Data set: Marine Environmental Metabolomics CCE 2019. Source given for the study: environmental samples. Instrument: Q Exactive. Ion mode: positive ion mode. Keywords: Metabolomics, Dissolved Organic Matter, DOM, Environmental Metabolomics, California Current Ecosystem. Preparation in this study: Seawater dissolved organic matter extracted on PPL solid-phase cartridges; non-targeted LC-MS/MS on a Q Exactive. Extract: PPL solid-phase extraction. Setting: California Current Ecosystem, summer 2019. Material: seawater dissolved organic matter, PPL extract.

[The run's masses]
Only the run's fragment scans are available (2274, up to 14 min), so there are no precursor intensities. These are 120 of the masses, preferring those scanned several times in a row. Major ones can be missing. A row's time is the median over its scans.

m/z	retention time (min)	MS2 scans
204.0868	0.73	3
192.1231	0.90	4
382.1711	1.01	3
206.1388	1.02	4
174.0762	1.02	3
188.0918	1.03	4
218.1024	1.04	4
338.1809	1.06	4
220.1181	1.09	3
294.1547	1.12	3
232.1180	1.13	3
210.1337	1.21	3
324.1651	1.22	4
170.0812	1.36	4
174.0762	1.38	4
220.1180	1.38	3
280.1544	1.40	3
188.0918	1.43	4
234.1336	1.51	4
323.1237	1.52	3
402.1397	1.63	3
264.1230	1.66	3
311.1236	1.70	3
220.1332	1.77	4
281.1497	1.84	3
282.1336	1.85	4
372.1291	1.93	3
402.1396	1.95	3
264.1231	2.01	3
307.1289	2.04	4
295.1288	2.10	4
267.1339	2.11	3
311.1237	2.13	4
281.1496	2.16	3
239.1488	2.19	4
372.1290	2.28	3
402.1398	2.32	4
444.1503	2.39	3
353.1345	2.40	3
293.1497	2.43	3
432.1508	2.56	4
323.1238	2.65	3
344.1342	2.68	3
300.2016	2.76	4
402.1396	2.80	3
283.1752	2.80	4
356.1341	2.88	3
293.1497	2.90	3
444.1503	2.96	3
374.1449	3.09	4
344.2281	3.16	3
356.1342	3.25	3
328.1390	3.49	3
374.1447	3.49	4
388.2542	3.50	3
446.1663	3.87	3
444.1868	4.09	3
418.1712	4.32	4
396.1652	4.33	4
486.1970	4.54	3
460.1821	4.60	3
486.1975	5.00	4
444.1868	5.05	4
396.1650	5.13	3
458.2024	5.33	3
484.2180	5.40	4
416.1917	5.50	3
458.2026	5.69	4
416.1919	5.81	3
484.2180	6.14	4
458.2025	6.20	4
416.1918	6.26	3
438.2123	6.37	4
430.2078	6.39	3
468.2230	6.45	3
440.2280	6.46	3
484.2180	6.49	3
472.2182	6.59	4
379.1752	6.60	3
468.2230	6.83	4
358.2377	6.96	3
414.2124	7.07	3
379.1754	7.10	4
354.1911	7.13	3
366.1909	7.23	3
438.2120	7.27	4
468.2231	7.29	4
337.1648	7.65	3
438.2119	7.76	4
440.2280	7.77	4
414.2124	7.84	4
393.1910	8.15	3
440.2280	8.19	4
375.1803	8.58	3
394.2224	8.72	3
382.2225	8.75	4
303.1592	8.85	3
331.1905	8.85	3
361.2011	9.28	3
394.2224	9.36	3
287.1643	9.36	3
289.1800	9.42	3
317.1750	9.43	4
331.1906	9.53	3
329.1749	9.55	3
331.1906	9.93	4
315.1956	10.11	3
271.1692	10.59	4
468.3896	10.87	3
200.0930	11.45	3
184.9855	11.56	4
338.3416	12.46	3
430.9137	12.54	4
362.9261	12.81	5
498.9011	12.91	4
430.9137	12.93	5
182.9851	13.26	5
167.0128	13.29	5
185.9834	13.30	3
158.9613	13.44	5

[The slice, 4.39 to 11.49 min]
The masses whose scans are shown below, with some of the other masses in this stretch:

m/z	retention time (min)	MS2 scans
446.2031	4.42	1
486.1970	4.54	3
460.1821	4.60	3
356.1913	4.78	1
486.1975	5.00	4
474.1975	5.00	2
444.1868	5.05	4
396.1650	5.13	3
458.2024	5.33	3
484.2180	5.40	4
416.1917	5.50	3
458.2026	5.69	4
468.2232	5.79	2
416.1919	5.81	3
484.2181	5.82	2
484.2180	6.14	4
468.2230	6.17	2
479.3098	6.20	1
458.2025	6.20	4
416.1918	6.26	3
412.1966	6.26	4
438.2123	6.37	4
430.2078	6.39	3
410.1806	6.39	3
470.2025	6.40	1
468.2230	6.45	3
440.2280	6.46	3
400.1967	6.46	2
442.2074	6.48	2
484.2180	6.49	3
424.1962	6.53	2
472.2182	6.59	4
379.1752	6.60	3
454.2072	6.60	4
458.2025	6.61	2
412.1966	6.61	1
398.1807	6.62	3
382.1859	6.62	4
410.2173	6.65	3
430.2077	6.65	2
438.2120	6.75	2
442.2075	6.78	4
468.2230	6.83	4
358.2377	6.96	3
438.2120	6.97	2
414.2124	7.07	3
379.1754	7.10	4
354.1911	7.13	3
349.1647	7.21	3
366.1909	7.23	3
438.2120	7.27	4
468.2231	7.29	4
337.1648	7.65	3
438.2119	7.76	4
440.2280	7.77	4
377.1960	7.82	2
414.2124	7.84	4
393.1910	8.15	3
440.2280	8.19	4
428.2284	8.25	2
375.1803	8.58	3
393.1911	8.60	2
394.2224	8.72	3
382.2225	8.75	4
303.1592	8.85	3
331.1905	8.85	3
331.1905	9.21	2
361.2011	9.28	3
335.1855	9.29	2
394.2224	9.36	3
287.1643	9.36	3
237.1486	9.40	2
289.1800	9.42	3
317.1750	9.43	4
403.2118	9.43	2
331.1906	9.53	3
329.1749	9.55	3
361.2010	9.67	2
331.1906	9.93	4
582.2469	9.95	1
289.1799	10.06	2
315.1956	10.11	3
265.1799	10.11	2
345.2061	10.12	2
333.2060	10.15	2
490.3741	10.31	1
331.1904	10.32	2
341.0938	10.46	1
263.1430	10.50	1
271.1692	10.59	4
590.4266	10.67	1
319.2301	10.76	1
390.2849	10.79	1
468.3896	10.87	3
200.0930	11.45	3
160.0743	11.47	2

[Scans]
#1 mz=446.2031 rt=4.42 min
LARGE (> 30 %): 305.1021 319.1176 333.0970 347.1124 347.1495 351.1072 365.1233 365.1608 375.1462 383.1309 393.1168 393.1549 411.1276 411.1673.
C20H32NO10+; most likely C20H28O10 as [M+NH4]+. No structure assigned.

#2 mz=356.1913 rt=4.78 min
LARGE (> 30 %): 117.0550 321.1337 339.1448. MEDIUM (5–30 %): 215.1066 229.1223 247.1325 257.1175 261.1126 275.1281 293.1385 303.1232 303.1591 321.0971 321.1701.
[M+NH4]+ of C14H26O9; a weak lead is COC(=O)COCCOCCOCCOCCOCC(=O)OC or something close to it. Some main peaks are unassigned, so the spectrum may be mixed.

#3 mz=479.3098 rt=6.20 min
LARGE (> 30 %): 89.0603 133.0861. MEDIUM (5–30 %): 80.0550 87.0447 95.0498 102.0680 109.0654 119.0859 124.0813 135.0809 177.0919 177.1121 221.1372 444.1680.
Fragments with one fitting formula: 135.0809 C9H11O+, 133.0861 C6H13O3+, 119.0859 C9H11+, 109.0654 C7H9O+, 95.0498 C6H7O+, 89.0603 C4H9O2+, 87.0447 C4H7O2+. Commonly read as 133.0861 (polyethylene glycol unit), 89.0603 (polyethylene glycol unit), though other structures fit.

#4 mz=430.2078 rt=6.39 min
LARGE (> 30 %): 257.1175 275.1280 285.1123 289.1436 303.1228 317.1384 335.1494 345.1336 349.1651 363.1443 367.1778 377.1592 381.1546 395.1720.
C20H32NO9+; most likely C20H28O9 as [M+NH4]+. No structure assigned.

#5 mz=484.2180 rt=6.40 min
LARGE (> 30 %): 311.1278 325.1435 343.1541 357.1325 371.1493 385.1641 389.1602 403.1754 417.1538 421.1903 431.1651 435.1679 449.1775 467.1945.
Composition C23H34NO10+; not identified further. Confidence 1.00.
Assigned peaks: 371.1493: C21H23O6+; 389.1602: C21H25O7+; 403.1754: C22H27O7+; 435.1679: C22H27O9+; 467.1945: C23H31O10+

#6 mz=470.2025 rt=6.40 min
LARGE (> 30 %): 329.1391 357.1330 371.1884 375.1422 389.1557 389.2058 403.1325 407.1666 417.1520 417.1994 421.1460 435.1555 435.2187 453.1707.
C22H32NO10+; most likely C22H28O10 as [M+NH4]+. No structure assigned.

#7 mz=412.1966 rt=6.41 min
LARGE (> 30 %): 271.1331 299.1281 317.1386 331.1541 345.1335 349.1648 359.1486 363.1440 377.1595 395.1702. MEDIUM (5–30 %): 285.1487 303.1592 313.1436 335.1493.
C20H30NO8+; most likely C20H26O8 as [M+NH4]+. No structure assigned.

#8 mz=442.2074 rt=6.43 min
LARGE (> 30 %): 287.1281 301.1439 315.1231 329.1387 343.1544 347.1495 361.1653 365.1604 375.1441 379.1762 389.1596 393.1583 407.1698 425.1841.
C21H32NO9+; most likely C21H28O9 as [M+NH4]+. No structure assigned.

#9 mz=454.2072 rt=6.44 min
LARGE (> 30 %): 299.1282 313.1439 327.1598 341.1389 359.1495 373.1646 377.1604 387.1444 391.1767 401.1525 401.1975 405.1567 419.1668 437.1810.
C22H32NO9+; most likely C22H28O9 as [M+NH4]+. No structure assigned. Confidence 0.98.
Assigned peaks: 313.1439: C19H21O4+; 327.1598: C20H23O4+; 341.1389: C20H21O5+; 359.1495: C20H23O6+; 377.1604: C20H25O7+; 387.1444: C21H23O7+; 391.1767: C21H27O7+; 405.1567: C21H25O8+; 437.1810: C22H29O9+

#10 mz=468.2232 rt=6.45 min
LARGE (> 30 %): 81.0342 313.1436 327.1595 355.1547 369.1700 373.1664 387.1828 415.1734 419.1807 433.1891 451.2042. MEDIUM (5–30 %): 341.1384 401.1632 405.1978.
C23H34NO9+; most likely C23H30O9 as [M+NH4]+. No structure assigned.

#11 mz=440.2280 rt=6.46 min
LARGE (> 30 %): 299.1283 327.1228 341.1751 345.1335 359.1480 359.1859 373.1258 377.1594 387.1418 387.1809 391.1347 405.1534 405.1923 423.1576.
C22H34NO8+; most likely C22H30O8 as [M+NH4]+. No structure assigned.

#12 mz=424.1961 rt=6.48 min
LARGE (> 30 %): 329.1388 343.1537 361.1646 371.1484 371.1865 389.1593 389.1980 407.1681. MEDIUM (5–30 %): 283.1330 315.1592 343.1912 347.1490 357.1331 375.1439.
C21H30NO8+; most likely C21H26O8 as [M+NH4]+. No structure assigned.

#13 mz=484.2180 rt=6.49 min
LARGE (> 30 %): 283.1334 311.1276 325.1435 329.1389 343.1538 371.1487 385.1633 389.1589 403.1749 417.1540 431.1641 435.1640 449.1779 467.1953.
C23H34NO10+; most likely C23H30O10 as [M+NH4]+. No structure assigned.

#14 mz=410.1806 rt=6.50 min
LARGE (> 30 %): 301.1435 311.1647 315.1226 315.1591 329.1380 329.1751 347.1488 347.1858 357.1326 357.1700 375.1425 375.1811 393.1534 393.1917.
Composition C20H28NO8+; not identified further. This scan alone may not settle the call.

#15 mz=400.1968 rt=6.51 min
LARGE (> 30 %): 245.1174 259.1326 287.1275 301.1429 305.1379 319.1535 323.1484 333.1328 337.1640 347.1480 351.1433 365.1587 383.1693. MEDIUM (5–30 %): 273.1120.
Composition C19H30NO8+; not identified further. This scan alone may not settle the call.

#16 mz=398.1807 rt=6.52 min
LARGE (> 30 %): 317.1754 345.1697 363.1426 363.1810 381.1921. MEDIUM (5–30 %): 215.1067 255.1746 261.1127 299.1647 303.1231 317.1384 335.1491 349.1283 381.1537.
C19H28NO8+; most likely C19H24O8 as [M+NH4]+. No structure assigned.

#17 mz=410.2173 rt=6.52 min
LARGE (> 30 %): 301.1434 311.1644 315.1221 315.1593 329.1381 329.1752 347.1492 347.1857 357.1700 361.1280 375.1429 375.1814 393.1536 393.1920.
C21H32NO7+; most likely C21H28O7 as [M+NH4]+. No structure assigned.

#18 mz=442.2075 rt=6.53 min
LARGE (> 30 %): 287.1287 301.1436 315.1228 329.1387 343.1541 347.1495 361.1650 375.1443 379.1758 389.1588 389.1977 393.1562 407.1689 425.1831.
C21H32NO9+; most likely C21H28O9 as [M+NH4]+. No structure assigned. Confidence 0.97.
Assigned peaks: 301.1436: C18H21O4+; 329.1387: C19H21O5+; 347.1495: C19H23O6+; 361.1650: C20H25O6+; 375.1443: C20H23O7+; 379.1758: C20H27O7+; 393.1562: C20H25O8+; 425.1831: C21H29O9+

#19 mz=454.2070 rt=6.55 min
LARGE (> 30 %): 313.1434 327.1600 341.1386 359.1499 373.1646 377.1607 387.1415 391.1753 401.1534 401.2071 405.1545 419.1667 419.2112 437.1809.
Composition C22H32NO9+; not identified further.

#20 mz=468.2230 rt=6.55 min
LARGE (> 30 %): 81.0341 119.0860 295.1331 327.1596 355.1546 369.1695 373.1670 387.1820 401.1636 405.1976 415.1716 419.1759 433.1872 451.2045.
C23H34NO9+; most likely C23H30O9 as [M+NH4]+. No structure assigned.

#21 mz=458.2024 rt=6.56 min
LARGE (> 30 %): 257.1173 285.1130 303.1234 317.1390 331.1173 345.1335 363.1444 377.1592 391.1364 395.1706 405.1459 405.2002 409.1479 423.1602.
Best ion formula, uncertain: C21H32NO10+. Another ion of the same compound would help confirm this.

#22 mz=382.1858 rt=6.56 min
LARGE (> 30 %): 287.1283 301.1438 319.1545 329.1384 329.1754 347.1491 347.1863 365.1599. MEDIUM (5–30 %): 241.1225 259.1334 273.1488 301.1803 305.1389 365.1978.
C19H28NO7+; most likely C19H24O7 as [M+NH4]+. No structure assigned. Confidence 0.95.
Assigned peaks: 241.1225: C16H17O2+; 259.1334: C16H19O3+; 273.1488: C17H21O3+; 287.1283: C17H19O4+; 301.1438: C18H21O4+; 305.1389: C17H21O5+; 319.1545: C18H23O5+; 365.1599: C19H25O7+

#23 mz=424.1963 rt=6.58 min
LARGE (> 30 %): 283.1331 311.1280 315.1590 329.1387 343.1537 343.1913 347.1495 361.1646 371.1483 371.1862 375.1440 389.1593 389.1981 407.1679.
C21H30NO8+; most likely C21H26O8 as [M+NH4]+. No structure assigned.

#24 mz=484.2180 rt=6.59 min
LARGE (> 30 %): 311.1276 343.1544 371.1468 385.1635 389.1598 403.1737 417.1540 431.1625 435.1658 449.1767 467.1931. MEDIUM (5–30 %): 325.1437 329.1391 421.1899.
Composition C23H34NO10+; not identified further. This scan alone may not settle the call.

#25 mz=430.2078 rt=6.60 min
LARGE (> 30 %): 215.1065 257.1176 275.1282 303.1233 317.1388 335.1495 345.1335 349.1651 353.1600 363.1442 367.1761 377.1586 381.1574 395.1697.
C20H32NO9+; most likely C20H28O9 as [M+NH4]+. No structure assigned. Confidence 0.96.
Assigned peaks: 215.1065: C14H15O2+; 303.1233: C17H19O5+; 317.1388: C18H21O5+; 335.1495: C18H23O6+; 345.1335: C19H21O6+; 349.1651: C19H25O6+; 353.1600: C18H25O7+; 363.1442: C19H23O7+; 367.1761: C19H27O7+

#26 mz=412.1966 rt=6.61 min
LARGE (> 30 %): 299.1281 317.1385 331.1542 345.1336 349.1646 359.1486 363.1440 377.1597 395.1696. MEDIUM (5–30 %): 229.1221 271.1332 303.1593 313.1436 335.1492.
C20H30NO8+; most likely C20H26O8 as [M+NH4]+. No structure assigned.

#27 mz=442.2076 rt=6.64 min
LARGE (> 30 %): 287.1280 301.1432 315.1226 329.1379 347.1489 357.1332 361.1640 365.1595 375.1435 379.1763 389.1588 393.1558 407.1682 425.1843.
C21H32NO9+; most likely C21H28O9 as [M+NH4]+. No structure assigned.

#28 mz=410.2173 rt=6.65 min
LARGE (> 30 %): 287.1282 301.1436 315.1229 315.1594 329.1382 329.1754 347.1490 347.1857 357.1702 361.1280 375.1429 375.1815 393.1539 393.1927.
C21H32NO7+; most likely C21H28O7 as [M+NH4]+. No structure assigned.

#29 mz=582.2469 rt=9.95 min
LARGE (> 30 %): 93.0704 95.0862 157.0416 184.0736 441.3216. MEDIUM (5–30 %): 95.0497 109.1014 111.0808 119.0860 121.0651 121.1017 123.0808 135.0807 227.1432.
Fragments with one fitting formula: 135.0807 C9H11O+, 123.0808 C8H11O+, 121.1017 C9H13+, 121.0651 C8H9O+, 119.0860 C9H11+, 111.0808 C7H11O+, 109.1014 C8H13+, 95.0862 C7H11+, 95.0497 C6H7O+, 93.0704 C7H9+.

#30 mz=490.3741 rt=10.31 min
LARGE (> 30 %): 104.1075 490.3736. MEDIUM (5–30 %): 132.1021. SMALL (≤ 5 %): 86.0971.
Composition C26H52NO7+; not identified further. Confidence 0.99.
Assigned peaks: 104.1075: C5H14NO+; 132.1021: C6H14NO2+; 490.3736: precursor

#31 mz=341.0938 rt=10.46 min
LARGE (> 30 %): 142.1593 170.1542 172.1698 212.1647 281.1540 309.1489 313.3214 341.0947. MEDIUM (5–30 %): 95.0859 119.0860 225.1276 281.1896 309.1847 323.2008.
Fragments with one fitting formula: 119.0860 C9H11+, 95.0859 C7H11+.

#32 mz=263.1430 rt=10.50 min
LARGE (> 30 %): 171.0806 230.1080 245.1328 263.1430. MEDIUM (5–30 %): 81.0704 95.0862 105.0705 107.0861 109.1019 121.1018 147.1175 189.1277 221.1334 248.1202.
Composition C19H19O+; not identified further. Confidence 0.99.
Assigned peaks: 81.0704: C6H9+; 95.0862: C7H11+; 105.0705: C8H9+; 107.0861: C8H11+; 109.1019: C8H13+; 121.1018: C9H13+; 147.1175: C11H15+; 171.0806: C12H11O+; 221.1334: C17H17+; 245.1328: C19H17+; 248.1202: C18H16O+•; 263.1430: precursor

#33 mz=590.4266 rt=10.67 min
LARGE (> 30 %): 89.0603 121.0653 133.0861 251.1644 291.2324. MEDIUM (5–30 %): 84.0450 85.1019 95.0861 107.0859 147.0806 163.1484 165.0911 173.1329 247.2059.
Composition C31H60NO9+; not identified further. Confidence 1.00.
Assigned peaks: 85.1019: C6H13+; 95.0861: C7H11+; 107.0859: C8H11+; 121.0653: C8H9O+; 147.0806: C10H11O+; 163.1484: C12H19+; 165.0911: C10H13O2+; 173.1329: C13H17+; 247.2059: C17H27O+; 251.1644: C15H23O3+; 291.2324: C19H31O2+

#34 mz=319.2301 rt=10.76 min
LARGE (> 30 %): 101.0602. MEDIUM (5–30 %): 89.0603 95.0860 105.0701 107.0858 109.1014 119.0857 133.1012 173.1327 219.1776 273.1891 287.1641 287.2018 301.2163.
Best formula C17H34O3S as [M+H]+; not identified further.
Assigned peaks: 95.0860: C7H11+; 101.0602: C5H9O2+; 105.0701: C8H9+; 107.0858: C8H11+; 109.1014: C8H13+; 119.0857: C9H11+; 133.1012: C10H13+; 173.1327: C13H17+; 219.1776: C12H27OS+; 273.1891: C15H29O2S+

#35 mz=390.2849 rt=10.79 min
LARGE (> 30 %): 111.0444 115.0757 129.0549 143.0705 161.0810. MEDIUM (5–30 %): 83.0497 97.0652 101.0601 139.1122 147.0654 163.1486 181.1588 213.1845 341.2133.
C20H40NO6+; most likely C20H36O6 as [M+NH4]+. No structure assigned. Confidence 0.99. Likely class: Fatty Acyls.
Assigned peaks: 83.0497: C5H7O+; 97.0652: C6H9O+; 101.0601: C5H9O2+; 111.0444: C6H7O2+; 115.0757: C6H11O2+; 129.0549: C6H9O3+; 139.1122: C9H15O+; 143.0705: C7H11O3+; 147.0654: C6H11O4+; 161.0810: C7H13O4+; 163.1486: C12H19+; 181.1588: C12H21O+

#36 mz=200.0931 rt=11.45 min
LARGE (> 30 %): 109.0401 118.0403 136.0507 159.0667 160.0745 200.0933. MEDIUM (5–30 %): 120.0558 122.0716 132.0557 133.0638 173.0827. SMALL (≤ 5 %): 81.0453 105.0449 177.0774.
Composition C10H10N5+; not identified further. Confidence 0.93.
Assigned peaks: 105.0449: C6H5N2+; 118.0403: C6H4N3+; 120.0558: C6H6N3+; 122.0716: C6H8N3+; 132.0557: C7H6N3+; 133.0638: C7H7N3+•; 159.0667: C8H7N4+; 160.0745: C8H8N4+•; 173.0827: C9H9N4+; 200.0933: precursor

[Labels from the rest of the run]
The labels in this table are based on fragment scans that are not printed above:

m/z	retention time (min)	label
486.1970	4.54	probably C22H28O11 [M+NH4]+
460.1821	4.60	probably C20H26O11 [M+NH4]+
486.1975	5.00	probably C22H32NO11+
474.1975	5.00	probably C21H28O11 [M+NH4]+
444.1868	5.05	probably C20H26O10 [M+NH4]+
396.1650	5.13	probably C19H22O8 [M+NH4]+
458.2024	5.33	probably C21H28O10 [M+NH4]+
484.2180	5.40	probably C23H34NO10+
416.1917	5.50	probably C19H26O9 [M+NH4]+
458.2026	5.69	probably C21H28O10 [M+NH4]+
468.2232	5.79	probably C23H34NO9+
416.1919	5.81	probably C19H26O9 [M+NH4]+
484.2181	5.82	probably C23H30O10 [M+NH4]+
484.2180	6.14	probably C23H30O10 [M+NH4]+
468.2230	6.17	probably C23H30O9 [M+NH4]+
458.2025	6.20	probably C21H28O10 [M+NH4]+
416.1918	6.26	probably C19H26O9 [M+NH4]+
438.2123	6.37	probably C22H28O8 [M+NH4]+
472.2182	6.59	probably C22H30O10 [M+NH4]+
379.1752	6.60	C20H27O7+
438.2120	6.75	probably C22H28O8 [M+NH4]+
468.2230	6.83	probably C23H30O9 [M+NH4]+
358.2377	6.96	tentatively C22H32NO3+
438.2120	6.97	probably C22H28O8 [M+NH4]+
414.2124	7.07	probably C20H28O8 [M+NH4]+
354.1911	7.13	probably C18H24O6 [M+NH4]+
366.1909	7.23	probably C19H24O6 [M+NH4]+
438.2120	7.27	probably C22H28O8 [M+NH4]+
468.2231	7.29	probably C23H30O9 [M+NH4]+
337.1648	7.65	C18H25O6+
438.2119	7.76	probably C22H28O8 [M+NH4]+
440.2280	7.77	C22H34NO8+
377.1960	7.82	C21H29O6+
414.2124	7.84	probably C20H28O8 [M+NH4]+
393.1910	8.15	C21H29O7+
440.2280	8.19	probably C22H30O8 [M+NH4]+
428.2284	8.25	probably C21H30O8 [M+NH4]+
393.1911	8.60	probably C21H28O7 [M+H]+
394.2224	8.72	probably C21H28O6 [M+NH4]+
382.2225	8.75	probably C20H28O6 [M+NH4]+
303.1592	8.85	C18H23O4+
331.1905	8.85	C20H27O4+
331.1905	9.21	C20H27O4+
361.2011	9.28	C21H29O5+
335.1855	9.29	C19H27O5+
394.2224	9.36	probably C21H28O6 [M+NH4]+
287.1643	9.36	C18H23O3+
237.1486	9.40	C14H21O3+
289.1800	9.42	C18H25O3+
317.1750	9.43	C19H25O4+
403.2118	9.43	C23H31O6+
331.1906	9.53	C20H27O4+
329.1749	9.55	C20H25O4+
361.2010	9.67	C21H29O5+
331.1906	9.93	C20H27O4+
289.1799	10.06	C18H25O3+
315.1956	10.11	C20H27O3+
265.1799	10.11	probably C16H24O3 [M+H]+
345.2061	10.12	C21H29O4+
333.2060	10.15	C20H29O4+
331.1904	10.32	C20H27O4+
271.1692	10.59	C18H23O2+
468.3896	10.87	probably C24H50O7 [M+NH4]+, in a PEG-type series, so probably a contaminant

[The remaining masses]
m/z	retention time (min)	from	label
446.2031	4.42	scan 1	probably C20H28O10 [M+NH4]+
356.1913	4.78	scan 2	tentatively COC(=O)COCCOCCOCCOCCOCC(=O)OC or an isomer, C14H26O9 [M+NH4]+ (the spectrum may be mixed), usually a lab contaminant
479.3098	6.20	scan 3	unlabelled
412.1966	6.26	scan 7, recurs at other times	probably C20H26O8 [M+NH4]+ (perhaps background, or a peak's tail)
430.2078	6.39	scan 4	probably C20H28O9 [M+NH4]+
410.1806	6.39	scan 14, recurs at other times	probably C20H28NO8+ (perhaps background, or a peak's tail)
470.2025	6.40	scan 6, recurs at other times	probably C22H28O10 [M+NH4]+ (perhaps background, or a peak's tail)
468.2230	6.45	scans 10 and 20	probably C23H30O9 [M+NH4]+
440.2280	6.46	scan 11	probably C22H30O8 [M+NH4]+
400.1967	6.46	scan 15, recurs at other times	probably C19H30NO8+ (perhaps background, or a peak's tail)
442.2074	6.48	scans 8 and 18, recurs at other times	probably C21H28O9 [M+NH4]+ (perhaps background, or a peak's tail)
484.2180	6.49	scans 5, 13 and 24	probably C23H30O10 [M+NH4]+
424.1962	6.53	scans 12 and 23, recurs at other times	probably C21H26O8 [M+NH4]+ (perhaps background, or a peak's tail)
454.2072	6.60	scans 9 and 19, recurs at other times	probably C22H28O9 [M+NH4]+ (perhaps background, or a peak's tail)
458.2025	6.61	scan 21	tentatively C21H32NO10+
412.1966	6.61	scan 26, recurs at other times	probably C20H26O8 [M+NH4]+ (perhaps background, or a peak's tail)
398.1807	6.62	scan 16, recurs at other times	probably C19H24O8 [M+NH4]+ (perhaps background, or a peak's tail)
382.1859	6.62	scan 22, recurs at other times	probably C19H24O7 [M+NH4]+ (perhaps background, or a peak's tail)
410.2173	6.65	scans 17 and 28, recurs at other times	probably C21H28O7 [M+NH4]+ (perhaps background, or a peak's tail)
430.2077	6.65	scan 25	probably C20H28O9 [M+NH4]+
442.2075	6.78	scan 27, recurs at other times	probably C21H28O9 [M+NH4]+ (perhaps background, or a peak's tail)
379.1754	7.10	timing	probably [M+H-H2O]+ of the molecule that gives 414.2124 (C20H28O8)
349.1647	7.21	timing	probably [M+H]+ of the molecule that gives 366.1909 (C19H24O6)
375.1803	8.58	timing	probably [M+H-H2O]+ of the molecule that gives 393.1911 (C21H28O7)
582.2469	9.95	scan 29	unlabelled
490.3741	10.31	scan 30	C26H52NO7+
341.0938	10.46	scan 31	unlabelled
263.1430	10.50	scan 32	C19H19O+
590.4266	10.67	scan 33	C31H60NO9+
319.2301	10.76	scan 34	probably C17H34O3S [M+H]+
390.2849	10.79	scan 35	probably C20H36O6 [M+NH4]+
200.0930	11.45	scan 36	C10H10N5+
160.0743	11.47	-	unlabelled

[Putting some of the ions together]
- At 7.07 min, 2 masses probably come from one molecule, C20H28O8: 414.2124 [M+NH4]+ and 379.1754 [M+H-H2O]+.
- At 7.23 min, 2 masses probably come from one molecule, C19H24O6: 366.1909 [M+NH4]+ and 349.1647 [M+H]+.
- At 8.60 min, 2 masses probably come from one molecule, C21H28O7: 393.1911 [M+H]+ and 375.1803 [M+H-H2O]+.